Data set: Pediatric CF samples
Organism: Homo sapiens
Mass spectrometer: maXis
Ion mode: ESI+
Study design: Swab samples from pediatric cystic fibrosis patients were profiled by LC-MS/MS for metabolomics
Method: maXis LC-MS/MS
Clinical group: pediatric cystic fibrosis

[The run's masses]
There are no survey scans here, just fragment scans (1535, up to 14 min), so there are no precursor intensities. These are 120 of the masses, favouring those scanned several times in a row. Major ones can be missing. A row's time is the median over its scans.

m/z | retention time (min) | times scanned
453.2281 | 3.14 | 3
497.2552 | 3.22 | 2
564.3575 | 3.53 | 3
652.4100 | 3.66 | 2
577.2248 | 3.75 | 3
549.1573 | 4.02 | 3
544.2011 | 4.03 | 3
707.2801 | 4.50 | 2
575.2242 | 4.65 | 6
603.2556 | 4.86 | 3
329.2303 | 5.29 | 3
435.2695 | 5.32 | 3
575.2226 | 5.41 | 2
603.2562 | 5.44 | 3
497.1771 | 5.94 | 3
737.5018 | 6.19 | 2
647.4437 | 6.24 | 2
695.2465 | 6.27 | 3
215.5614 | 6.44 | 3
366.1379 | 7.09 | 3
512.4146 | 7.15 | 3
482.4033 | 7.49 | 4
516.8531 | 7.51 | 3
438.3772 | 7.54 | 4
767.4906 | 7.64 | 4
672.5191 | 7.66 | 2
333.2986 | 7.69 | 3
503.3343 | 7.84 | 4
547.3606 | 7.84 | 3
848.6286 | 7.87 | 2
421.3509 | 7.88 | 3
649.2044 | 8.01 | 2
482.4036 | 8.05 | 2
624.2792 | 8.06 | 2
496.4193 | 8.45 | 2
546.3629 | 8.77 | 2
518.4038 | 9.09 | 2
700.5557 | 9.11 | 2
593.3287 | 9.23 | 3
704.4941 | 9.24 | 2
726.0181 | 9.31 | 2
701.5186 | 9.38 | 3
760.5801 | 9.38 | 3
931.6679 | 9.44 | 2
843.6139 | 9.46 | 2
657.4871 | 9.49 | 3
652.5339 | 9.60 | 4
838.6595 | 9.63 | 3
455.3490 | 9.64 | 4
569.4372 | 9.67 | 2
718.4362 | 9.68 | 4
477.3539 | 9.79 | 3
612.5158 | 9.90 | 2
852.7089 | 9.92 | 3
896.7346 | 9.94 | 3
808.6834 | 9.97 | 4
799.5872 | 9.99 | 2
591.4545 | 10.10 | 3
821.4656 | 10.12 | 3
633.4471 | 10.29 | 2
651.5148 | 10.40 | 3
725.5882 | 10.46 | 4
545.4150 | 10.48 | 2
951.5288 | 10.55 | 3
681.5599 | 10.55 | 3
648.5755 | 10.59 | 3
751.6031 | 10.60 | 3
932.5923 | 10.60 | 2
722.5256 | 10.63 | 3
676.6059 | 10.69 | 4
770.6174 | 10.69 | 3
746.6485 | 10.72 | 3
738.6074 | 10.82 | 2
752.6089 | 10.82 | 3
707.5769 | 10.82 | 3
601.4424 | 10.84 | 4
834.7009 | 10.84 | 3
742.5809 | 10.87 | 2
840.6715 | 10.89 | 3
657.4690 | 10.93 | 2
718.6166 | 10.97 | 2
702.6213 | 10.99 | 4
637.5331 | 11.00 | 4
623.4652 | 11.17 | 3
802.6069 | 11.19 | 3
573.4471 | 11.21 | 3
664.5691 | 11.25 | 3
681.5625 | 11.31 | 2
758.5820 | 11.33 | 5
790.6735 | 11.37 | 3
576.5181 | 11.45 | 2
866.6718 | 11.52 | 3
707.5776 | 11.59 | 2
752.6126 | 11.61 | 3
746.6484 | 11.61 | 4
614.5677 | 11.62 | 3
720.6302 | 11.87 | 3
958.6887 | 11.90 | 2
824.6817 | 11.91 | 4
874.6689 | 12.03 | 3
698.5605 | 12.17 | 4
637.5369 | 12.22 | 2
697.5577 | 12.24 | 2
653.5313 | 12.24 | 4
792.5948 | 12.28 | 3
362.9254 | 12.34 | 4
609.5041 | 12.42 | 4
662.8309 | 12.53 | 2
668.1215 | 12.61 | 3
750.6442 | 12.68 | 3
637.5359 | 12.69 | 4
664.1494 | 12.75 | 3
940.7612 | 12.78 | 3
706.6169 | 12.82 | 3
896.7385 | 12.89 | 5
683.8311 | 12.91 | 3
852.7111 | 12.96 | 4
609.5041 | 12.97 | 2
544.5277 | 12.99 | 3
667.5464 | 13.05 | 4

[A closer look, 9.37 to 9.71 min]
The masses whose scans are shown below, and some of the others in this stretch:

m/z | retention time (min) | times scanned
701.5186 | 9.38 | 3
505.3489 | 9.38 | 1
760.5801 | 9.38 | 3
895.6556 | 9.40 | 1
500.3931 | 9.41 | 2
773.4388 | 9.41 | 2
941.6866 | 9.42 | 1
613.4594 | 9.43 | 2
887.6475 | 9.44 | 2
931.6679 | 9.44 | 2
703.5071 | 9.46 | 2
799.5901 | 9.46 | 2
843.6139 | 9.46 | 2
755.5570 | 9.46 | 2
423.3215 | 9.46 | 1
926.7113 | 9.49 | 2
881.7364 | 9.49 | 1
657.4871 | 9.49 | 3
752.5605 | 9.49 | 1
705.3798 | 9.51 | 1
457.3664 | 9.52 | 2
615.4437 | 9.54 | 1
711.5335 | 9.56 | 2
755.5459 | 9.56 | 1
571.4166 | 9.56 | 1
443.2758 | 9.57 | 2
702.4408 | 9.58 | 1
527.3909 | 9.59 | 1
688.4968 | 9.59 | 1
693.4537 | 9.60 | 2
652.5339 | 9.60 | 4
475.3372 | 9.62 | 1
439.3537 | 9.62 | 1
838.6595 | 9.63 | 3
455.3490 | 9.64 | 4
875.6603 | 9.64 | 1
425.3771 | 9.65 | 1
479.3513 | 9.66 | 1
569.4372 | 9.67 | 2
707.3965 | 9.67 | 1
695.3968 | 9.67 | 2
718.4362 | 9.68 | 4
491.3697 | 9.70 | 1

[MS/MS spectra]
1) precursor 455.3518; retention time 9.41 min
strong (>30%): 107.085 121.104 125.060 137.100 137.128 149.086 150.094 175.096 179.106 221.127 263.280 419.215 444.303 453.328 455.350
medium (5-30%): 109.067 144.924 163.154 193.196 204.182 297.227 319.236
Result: Best ion formula, uncertain: C30H47O3+. This scan alone may not settle the call. Some main peaks are unassigned, so the spectrum may be mixed.

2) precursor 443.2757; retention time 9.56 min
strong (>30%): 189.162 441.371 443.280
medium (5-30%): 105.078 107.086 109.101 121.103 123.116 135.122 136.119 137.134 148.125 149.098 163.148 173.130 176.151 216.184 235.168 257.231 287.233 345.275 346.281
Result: Low-mass fragments fit 163.148 C12H19+, 123.116 C9H15+, 109.101 C8H13+, 107.086 C8H11+. No formula scored well. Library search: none.

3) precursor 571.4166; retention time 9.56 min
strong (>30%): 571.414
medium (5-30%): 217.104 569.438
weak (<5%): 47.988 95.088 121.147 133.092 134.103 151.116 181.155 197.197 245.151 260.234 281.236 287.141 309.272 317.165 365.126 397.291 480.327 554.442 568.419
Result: Fragment formulas: 397.291 C21H42NaO5+, 217.104 C8H18NaO5+. Best ion formula, uncertain: C30H60NaO8+.

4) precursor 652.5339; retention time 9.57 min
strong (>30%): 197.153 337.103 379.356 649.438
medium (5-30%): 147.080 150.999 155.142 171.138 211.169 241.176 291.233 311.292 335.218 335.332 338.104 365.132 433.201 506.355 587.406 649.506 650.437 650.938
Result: Low-mass fragments fit 171.138 C10H19O2+. No formula scored well. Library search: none.

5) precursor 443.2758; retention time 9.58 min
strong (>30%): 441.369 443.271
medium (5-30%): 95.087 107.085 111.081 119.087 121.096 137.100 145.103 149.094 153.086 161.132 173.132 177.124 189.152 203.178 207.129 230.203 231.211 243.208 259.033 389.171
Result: Low-mass fragments fit 173.132 C13H17+, 161.132 C12H17+, 121.096 C4H13N2O2+, 107.085 C8H11+. No formula scored well. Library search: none.

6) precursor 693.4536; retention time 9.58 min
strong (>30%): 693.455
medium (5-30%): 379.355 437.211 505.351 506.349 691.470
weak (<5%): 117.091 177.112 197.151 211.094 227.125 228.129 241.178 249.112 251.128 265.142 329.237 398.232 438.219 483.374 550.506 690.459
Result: Composition C37H66NaO10+; not identified further. This scan alone may not settle the call.

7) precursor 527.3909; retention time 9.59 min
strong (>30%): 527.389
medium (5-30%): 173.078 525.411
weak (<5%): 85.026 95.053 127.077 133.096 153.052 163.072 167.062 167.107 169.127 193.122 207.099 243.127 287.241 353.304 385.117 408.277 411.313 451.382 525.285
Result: Best ion formula, uncertain: C28H56NaO7+. Another ion of the same compound would help confirm this.

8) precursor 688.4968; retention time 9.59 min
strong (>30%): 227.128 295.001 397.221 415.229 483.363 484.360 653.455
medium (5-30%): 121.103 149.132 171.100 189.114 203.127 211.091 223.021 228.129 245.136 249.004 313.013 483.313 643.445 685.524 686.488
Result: Composition C37H70NO10+; not identified further. This scan alone may not settle the call.

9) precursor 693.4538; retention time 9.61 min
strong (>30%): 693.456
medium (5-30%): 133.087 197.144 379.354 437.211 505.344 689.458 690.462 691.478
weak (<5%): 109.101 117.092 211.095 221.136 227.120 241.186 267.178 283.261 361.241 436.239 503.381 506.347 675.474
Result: Composition C37H66NaO10+; not identified further. This scan alone may not settle the call.

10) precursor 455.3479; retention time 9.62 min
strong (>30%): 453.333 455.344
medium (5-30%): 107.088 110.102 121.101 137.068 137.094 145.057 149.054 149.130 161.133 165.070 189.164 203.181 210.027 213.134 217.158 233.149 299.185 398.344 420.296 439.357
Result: Low-mass fragments fit 121.101 C9H13+. Tentative formulas, best first: C25H47N2O5+, score 0.09. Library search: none.

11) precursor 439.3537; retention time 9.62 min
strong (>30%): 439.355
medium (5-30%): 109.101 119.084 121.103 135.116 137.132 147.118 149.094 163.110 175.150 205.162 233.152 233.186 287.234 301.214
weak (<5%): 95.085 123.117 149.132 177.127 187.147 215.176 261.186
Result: Fragment formulas: 301.214 C20H29O2+, 135.116 C10H15+, 109.101 C8H13+. Ion C30H47O2+, likely [M+H]+ of C30H46O2; structure open.

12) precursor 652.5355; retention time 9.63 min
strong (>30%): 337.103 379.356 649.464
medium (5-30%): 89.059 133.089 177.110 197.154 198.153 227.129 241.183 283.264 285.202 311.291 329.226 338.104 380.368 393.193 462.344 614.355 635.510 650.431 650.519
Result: Low-mass fragments fit 89.059 C4H9O2+. Often a marker: 89.059 (polyethylene glycol unit); isomers are possible. No formula scored well. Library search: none.

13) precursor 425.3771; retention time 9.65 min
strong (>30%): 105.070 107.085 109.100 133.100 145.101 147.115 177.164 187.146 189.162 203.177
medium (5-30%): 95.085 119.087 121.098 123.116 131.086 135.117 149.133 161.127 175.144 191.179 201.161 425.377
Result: Peaks explained: 177.164 C13H21+, 145.101 C11H13+, 123.116 C9H15+, 109.100 C8H13+, 107.085 C8H11+, 105.070 C8H9+. Composition C30H49O+; not identified further.

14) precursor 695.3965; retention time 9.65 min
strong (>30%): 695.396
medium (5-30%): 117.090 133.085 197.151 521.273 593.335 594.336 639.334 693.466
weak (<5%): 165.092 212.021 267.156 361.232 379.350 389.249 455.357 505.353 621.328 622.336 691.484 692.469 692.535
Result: Losses from the precursor: C4H8 to 639.334. No formula scored well. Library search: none.

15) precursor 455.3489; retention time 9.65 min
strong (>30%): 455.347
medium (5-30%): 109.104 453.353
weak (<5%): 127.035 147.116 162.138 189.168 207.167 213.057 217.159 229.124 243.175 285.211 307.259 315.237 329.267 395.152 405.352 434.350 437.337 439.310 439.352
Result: Losses from the precursor: H2O to 437.337. Low-mass fragments fit 147.116 C11H15+. No formula scored well. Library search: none.

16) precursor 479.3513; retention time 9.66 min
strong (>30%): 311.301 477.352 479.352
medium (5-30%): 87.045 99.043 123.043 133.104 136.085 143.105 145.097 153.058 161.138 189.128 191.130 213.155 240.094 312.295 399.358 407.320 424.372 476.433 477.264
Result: Low-mass fragments fit 161.138 C6H17N4O+, 145.097 C6H13N2O2+. No formula scored well. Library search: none.

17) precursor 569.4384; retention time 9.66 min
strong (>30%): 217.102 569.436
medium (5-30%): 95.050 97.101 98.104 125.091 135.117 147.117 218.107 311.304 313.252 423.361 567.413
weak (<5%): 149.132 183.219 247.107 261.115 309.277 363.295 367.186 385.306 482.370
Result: Low-mass fragments fit 149.132 C11H17+, 147.117 C11H15+, 135.117 C10H15+, 97.101 C7H13+, 95.050 C6H7O+. No formula scored well. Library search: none.

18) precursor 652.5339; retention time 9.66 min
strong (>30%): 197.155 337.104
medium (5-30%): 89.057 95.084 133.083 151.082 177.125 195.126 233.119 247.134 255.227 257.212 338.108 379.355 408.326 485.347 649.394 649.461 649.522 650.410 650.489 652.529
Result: No formula scored well. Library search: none.

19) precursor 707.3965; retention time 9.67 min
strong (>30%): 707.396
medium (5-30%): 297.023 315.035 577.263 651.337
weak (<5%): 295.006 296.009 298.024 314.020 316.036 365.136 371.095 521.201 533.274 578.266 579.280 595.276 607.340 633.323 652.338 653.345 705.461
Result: Tentative formulas, best first: C38H59O12+, score 0.35. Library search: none.

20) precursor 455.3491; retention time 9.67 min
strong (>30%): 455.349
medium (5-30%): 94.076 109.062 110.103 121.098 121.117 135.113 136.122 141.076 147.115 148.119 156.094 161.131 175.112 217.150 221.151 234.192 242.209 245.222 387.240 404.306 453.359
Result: Assigned product ions: 175.112 C12H15O+, 161.131 C12H17+, 147.115 C11H15+. Best ion formula, uncertain: C30H47O3+.

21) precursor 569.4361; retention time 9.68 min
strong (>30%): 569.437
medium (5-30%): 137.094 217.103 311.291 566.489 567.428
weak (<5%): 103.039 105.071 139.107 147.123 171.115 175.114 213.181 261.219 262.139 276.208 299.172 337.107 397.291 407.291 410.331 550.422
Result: Low-mass fragments fit 171.115 C13H15+, 147.123 C5H15N4O+, 103.039 C4H7O3+. No formula scored well. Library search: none.

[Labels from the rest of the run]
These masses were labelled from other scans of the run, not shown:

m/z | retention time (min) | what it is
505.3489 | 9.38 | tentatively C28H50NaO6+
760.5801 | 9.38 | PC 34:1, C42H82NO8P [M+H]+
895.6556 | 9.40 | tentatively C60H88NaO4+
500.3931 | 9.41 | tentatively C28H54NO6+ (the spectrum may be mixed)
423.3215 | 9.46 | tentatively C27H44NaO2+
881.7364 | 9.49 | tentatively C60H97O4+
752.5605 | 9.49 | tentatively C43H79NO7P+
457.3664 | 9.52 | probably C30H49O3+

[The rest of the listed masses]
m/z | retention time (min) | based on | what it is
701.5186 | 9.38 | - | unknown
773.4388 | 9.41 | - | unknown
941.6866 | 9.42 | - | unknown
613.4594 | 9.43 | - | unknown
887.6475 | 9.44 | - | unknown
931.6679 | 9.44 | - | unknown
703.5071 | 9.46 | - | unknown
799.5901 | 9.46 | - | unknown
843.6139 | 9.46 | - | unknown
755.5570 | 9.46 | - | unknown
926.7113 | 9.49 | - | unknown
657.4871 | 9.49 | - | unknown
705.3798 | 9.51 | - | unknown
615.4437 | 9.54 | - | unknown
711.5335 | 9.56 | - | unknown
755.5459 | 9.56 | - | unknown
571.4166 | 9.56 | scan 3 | tentatively C30H60NaO8+
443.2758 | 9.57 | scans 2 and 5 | unknown
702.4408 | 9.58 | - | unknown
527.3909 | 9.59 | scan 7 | tentatively C28H56NaO7+
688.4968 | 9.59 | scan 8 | probably C37H70NO10+
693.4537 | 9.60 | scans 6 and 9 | probably C37H66NaO10+
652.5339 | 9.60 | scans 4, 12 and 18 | unknown
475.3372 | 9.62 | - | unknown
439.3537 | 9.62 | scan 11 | probably C30H46O2 [M+H]+
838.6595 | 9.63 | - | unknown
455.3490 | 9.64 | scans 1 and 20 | tentatively C30H47O3+ (the spectrum may be mixed)
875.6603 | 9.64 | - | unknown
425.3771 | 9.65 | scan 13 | probably C30H49O+
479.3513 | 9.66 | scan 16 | unknown
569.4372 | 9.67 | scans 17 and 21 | unknown
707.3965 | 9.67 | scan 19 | unknown
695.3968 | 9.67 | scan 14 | unknown
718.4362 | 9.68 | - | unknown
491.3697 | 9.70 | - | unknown